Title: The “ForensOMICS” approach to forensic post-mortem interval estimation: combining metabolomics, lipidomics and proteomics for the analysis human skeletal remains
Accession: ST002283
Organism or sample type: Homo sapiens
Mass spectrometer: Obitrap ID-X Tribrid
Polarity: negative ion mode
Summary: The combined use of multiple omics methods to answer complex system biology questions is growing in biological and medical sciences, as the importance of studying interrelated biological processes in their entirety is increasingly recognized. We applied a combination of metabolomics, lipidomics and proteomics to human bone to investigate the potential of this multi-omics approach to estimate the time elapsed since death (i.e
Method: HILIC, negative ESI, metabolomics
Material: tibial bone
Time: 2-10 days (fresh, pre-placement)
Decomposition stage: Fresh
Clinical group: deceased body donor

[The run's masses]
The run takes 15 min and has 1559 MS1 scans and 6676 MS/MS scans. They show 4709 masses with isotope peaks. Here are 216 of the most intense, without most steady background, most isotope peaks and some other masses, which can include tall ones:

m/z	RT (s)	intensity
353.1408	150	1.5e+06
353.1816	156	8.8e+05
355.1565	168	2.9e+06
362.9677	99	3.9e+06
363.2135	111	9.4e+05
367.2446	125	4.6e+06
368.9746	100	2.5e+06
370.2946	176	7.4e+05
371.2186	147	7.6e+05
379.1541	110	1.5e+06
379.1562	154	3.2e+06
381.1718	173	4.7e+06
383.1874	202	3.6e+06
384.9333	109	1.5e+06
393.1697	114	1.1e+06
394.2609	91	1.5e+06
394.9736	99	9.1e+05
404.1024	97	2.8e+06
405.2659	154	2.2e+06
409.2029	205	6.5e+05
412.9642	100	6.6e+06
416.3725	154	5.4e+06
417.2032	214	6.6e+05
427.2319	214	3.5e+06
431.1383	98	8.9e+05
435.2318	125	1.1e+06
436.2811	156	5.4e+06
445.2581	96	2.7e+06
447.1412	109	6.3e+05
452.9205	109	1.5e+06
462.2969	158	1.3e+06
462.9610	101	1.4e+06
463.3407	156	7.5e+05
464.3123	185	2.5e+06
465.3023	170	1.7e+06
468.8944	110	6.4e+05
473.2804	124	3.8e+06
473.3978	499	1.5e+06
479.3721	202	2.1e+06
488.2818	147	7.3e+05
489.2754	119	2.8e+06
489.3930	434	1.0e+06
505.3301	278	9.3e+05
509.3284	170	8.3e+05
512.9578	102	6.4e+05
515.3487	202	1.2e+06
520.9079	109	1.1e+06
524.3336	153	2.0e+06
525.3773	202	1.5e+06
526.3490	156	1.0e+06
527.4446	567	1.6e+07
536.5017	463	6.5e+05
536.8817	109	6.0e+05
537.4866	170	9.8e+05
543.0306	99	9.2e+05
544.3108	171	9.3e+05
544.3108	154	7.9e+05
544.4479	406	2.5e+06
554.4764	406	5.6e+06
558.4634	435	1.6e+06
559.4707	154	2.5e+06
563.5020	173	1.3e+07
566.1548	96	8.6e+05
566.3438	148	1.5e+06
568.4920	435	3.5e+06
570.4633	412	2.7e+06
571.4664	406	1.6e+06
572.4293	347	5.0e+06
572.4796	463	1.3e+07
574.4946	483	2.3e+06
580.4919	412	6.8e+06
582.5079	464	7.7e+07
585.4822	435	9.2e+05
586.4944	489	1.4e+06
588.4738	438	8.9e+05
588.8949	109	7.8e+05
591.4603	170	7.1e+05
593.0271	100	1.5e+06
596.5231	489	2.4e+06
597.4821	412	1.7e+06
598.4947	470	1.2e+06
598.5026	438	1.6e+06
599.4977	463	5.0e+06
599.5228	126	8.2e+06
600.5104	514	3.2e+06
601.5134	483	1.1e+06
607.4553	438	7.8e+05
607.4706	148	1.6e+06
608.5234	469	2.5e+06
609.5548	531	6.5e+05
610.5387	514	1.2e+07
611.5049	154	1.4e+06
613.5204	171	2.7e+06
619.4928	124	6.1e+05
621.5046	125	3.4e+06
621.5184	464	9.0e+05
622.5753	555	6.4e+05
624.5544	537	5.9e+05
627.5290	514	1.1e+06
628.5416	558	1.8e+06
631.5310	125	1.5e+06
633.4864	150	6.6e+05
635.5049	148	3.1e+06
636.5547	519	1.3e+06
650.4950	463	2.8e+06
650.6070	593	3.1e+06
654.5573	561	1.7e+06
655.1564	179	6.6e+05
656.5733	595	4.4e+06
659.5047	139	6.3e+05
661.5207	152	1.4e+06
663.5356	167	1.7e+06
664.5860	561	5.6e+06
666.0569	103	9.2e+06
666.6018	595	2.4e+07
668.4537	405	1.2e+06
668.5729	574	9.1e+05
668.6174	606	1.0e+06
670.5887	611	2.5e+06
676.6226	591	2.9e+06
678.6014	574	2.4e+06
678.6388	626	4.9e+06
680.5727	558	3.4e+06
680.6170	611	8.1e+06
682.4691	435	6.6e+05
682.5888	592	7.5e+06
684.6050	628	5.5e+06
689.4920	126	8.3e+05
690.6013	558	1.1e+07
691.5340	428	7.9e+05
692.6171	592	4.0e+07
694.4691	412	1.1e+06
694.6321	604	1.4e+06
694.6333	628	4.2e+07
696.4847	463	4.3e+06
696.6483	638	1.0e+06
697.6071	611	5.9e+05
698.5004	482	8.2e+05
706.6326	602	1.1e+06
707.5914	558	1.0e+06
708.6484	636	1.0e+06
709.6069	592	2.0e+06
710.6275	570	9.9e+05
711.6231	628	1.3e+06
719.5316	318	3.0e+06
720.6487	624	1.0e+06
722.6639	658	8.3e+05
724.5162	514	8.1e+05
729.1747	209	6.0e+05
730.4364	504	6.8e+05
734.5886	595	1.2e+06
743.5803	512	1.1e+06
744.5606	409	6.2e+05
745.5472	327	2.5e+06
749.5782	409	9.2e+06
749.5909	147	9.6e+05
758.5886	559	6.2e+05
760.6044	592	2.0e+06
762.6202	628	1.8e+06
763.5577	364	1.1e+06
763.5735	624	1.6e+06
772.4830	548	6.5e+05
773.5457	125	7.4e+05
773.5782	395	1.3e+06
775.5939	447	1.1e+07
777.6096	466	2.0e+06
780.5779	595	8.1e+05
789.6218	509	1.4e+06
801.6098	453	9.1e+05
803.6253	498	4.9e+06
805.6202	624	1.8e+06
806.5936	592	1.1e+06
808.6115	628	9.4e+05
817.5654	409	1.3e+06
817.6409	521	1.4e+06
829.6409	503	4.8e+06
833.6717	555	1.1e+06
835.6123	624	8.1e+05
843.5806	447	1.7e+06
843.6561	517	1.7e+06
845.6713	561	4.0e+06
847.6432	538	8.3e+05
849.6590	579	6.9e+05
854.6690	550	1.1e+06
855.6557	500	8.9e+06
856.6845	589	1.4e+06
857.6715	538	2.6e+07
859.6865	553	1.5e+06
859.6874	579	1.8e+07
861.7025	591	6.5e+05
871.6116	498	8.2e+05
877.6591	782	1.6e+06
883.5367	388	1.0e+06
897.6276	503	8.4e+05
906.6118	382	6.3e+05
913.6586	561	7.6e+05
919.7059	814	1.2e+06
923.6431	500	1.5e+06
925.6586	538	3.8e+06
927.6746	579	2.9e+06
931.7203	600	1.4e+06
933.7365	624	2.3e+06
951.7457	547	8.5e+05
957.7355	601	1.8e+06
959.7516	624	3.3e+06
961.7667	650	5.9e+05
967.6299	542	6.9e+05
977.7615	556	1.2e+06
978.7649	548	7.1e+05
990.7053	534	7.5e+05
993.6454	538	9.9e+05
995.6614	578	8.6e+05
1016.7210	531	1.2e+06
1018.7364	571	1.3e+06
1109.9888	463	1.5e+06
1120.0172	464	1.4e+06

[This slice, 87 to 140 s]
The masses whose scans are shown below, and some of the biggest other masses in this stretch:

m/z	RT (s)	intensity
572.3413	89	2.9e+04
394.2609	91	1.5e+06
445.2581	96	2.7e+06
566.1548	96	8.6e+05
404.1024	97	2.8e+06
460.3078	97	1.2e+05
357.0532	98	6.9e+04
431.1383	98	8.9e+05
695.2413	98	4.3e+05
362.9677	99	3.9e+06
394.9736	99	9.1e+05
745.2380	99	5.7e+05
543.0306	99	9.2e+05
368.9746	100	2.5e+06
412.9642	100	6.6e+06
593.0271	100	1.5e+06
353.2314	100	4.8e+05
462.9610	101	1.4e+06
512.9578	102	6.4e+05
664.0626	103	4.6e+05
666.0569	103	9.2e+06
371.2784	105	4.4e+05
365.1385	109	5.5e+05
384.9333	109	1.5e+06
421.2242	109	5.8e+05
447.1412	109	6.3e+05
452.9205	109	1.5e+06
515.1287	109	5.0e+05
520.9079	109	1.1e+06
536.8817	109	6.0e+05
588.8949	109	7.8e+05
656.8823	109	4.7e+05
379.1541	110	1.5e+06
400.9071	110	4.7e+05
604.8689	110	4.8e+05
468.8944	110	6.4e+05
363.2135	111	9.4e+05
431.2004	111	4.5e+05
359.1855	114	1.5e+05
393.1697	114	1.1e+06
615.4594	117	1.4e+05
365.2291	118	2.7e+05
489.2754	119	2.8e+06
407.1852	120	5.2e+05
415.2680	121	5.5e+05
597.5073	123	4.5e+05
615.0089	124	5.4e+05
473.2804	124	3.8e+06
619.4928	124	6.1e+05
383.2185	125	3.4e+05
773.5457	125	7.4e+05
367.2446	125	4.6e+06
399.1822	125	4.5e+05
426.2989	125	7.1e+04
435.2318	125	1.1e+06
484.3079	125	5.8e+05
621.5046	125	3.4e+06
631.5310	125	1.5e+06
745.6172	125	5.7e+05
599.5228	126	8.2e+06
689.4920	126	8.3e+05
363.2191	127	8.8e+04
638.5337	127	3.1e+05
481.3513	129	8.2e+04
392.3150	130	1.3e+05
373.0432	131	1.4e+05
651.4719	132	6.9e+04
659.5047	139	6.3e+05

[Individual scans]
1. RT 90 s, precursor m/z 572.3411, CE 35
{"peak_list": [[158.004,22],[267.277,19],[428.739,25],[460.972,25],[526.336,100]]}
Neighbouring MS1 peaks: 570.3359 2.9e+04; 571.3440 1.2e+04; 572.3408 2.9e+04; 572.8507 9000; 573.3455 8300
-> Mass differences fit CH2O2 to 526.336. Tentative formulas, best first: C33H50NO5S- 0.09. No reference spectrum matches.

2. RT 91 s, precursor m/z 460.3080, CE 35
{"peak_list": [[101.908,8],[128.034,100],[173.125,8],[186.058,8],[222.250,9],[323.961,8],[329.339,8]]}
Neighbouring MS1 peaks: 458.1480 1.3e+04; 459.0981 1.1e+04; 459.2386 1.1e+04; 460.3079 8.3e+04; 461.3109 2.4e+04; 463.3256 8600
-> Tentative formulas, best first: C24H46NO5S- 0.12. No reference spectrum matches.

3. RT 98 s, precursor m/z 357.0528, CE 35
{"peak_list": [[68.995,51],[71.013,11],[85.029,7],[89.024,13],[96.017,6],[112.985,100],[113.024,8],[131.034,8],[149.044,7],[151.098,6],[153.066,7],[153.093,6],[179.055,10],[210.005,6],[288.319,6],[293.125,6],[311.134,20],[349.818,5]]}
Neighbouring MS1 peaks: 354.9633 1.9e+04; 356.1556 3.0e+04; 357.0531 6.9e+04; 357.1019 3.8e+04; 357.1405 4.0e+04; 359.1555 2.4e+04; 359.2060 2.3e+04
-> No formula scored well. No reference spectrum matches. The spectrum may be mixed.

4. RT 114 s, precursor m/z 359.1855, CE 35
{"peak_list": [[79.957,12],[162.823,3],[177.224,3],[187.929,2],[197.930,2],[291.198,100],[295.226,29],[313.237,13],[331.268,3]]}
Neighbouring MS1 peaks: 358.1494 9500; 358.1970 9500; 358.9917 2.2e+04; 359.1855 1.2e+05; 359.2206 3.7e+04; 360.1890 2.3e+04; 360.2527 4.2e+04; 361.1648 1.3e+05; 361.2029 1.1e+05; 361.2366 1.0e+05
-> Tentative formulas, best first: C21H27O5- 0.45. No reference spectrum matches.

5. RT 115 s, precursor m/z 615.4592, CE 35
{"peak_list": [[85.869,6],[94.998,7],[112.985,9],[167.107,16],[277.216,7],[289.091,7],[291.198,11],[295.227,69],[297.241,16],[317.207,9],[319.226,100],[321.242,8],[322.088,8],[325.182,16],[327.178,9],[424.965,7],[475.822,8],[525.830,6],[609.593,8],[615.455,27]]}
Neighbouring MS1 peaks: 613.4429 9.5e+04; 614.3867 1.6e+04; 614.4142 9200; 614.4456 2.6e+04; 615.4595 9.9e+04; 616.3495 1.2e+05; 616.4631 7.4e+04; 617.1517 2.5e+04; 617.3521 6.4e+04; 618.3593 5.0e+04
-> Tentative formulas, best first: C33H63N2O8- 0.25. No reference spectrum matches.

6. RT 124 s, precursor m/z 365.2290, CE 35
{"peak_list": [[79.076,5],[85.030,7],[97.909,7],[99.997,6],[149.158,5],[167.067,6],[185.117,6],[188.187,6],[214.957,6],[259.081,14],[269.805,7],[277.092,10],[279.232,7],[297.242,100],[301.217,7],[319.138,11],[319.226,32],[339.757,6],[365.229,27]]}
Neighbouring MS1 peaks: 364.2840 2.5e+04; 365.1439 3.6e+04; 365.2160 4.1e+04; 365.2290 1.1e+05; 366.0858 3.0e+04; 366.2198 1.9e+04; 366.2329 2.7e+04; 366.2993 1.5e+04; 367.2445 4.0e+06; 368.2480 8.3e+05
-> Reads as metal adduct ion.

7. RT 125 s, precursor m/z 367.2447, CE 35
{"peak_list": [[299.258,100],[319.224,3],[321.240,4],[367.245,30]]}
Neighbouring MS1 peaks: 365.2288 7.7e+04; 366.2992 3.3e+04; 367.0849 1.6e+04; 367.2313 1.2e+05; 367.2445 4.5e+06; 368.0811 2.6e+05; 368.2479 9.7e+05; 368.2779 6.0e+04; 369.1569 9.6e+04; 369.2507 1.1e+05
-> No formula scored well. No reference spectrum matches.

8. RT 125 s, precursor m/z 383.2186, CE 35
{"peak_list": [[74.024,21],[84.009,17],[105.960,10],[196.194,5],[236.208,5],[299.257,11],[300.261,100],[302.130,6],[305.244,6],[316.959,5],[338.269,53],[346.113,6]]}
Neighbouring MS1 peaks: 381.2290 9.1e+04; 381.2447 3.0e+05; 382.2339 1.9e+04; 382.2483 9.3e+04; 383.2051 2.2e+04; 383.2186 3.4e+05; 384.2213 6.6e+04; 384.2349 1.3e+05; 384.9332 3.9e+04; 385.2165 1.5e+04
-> No formula scored well. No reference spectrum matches.

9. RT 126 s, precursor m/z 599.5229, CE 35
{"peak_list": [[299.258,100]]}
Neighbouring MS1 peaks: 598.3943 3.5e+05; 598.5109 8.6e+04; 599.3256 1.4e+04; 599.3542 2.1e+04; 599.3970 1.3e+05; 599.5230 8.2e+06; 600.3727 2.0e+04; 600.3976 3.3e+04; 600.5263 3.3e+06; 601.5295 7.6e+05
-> Ion formula C36H71O6-; adduct and structure open. A better scan would help confirm this.

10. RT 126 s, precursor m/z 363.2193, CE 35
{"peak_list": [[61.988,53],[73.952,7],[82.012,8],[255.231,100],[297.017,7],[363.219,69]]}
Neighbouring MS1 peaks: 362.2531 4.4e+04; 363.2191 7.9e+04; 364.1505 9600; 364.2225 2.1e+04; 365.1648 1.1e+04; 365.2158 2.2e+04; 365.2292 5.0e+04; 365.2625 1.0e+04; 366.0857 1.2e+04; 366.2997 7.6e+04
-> Best ion formula, uncertain: C18H35O5S-.

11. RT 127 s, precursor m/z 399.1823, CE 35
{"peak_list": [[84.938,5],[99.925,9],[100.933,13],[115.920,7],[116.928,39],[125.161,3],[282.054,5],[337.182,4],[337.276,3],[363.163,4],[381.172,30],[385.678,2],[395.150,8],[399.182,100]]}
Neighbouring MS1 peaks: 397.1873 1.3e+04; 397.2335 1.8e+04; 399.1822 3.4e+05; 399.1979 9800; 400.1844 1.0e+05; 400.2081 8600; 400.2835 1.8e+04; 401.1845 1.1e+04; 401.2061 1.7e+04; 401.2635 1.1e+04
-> Mass differences fit H2O to 381.172, 2 H2O to 363.163. No formula scored well. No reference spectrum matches.

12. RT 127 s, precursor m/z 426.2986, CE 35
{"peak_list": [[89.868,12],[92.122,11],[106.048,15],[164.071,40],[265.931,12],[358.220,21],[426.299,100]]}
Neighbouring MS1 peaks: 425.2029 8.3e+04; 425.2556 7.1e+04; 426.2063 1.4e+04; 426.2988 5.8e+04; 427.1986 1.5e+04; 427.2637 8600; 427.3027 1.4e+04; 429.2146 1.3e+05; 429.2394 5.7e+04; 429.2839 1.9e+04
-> Best ion formula, uncertain: C27H40NO3-. A better scan would help confirm this.

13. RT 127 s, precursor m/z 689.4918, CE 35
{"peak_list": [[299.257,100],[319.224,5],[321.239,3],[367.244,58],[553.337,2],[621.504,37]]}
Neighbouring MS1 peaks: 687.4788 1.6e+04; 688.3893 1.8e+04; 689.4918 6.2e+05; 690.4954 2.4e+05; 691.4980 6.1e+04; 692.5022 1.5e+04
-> Tentative formulas, best first: C48H65O3- 0.13. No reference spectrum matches.

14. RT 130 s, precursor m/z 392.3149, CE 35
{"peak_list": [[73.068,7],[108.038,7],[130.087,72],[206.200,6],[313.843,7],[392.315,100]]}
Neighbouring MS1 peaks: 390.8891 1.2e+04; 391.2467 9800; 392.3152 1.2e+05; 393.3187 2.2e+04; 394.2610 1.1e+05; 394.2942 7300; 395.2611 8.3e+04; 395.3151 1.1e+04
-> Likely the lipid FA 18:2 amide of leucine (C24H43NO3, [M-H]-). A better scan would help confirm this.

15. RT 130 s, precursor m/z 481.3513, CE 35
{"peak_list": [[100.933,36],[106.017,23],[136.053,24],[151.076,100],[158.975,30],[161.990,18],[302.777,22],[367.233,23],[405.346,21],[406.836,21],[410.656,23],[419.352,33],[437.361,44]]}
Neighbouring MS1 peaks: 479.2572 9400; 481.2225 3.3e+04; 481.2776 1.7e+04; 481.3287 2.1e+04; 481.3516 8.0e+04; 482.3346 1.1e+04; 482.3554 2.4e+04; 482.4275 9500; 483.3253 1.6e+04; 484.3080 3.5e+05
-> Mass differences fit CO2 to 437.361. Ion formula C28H49O6-; adduct and structure open. A better scan would help confirm this. Some main peaks are unassigned, so the spectrum may be mixed.

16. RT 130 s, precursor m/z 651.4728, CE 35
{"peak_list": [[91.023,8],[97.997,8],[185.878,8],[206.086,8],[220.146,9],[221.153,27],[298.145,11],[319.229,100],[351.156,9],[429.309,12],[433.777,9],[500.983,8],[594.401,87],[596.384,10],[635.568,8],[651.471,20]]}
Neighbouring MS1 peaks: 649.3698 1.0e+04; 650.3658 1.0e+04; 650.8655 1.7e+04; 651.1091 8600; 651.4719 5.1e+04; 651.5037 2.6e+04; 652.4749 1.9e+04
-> A weak lead: SM 27:0;O2, C32H67N2O6P, [M+HCOO]-. A better scan would help confirm this. The spectrum may be mixed.

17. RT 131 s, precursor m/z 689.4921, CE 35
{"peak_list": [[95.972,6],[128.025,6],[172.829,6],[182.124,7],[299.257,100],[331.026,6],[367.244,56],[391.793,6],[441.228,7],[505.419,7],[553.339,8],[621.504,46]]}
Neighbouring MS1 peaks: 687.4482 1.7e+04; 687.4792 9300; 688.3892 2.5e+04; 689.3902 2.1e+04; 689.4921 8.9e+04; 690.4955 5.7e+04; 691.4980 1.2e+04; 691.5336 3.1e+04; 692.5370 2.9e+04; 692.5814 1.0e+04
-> Tentative formulas, best first: C41H70O6P- 0.42. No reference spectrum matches.

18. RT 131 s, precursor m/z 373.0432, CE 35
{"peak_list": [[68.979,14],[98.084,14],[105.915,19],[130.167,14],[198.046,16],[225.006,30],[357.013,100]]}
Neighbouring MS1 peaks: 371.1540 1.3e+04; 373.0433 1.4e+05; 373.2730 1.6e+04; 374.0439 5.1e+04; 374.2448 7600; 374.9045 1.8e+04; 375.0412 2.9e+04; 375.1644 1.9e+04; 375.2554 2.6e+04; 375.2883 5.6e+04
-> Tentative formulas, best first: C16H13N4O3S2- 0.27. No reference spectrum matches.

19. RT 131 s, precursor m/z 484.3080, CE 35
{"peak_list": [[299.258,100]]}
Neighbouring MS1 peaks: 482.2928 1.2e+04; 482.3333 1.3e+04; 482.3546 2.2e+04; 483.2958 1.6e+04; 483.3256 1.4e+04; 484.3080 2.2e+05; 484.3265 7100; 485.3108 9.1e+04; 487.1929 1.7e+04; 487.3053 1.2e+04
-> Tentative formulas, best first: C22H46NO10- 0.09. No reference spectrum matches.

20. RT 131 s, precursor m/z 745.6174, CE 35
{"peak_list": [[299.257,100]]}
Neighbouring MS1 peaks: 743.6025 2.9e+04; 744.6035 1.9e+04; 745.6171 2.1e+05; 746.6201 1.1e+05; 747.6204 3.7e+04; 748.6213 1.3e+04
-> Tentative formulas, best first: C43H86O7P- 0.21; C42H86N2O6P- 0.08. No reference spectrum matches.

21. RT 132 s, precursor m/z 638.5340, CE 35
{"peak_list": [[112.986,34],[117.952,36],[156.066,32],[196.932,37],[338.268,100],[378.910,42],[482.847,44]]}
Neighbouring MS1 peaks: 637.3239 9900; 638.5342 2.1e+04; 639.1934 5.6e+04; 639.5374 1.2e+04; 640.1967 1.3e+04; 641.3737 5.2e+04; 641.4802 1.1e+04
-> Reads as inorganic or metal-containing ion.

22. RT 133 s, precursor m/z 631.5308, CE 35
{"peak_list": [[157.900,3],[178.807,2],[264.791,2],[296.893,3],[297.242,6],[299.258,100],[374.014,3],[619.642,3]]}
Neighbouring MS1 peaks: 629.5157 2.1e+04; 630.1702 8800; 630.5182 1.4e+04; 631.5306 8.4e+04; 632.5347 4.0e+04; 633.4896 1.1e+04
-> Tentative formulas, best first: C40H71O5- 0.52. If C40H71O5-: fragment formulas: 299.258 C18H35O3-, 297.242 C18H33O3-. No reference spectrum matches.

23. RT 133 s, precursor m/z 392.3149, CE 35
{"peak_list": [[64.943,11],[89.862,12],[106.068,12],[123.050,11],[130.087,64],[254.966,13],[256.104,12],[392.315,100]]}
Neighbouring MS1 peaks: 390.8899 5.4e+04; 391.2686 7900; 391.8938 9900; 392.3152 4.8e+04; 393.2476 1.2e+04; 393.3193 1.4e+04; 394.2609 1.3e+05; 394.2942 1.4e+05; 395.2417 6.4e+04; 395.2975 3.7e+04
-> Ion formula C24H42NO3-; adduct and structure open. A better scan would help confirm this.

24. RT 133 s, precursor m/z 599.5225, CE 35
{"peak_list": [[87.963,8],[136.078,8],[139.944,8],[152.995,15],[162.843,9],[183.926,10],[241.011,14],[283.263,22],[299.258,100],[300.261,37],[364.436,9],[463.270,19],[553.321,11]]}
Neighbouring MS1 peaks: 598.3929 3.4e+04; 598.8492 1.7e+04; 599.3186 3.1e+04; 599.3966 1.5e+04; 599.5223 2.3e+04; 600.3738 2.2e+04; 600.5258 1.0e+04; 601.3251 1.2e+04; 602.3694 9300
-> Ion formula C36H71O6-; adduct and structure open. A better scan would help confirm this. The spectrum may be mixed.

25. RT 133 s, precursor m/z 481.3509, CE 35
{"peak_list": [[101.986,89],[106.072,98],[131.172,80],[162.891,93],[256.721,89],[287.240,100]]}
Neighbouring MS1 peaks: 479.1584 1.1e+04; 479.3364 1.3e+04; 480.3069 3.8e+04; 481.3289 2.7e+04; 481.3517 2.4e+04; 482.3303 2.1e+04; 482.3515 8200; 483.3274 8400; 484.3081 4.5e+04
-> Ion formula C28H49O6-; adduct and structure open. A better scan would help confirm this. The spectrum may be mixed.

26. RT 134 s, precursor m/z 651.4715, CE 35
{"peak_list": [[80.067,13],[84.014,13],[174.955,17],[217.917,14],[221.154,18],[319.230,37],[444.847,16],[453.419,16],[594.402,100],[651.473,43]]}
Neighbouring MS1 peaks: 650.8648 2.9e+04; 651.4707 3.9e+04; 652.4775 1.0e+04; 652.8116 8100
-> A weak lead: SM 27:0;O2, C32H67N2O6P, [M+HCOO]-. A better scan would help confirm this.

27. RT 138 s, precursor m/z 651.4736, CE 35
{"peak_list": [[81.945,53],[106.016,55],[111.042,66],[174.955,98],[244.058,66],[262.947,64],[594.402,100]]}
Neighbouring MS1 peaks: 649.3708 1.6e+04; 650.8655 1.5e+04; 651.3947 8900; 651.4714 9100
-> A weak lead: SM 27:0;O2, C32H67N2O6P, [M+HCOO]-. A better scan would help confirm this. The spectrum may be mixed.

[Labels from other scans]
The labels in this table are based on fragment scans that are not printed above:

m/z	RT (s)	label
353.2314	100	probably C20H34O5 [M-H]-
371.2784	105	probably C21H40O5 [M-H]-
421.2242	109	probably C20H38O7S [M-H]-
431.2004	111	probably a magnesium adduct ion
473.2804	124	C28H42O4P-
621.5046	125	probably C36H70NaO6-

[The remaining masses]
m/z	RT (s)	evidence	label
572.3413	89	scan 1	no label
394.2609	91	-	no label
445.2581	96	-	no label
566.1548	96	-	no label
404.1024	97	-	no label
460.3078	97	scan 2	no label
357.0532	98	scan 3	no label
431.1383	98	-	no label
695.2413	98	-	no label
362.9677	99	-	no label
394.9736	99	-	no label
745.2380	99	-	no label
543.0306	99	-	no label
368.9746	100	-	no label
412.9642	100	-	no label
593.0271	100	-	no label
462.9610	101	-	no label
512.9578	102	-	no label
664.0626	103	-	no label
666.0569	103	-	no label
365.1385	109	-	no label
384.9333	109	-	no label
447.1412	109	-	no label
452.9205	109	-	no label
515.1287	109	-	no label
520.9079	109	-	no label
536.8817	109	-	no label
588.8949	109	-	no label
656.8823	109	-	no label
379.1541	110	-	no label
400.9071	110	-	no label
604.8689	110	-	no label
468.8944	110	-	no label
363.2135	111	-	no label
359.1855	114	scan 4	no label
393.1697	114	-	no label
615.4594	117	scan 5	no label
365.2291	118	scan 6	probably a metal adduct ion
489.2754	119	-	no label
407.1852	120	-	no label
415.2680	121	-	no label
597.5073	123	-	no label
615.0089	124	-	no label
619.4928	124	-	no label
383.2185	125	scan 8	no label
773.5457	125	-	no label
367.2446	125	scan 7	no label
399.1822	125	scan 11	no label
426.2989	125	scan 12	tentatively C27H40NO3-
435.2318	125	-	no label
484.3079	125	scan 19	no label
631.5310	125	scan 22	no label
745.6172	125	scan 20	no label
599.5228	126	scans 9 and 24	probably C36H71O6-
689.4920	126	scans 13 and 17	no label
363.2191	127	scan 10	tentatively C18H35O5S-
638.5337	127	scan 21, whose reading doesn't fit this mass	no label
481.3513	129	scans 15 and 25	probably C28H49O6- (the spectrum may be mixed)
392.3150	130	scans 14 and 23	likely FA 18:2 amide of leucine, C24H43NO3 [M-H]-
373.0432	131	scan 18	no label
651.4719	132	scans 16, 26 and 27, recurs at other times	tentatively SM 27:0;O2, C32H67N2O6P [M+HCOO]- (the spectrum may be mixed) (perhaps background, or a peak's tail)
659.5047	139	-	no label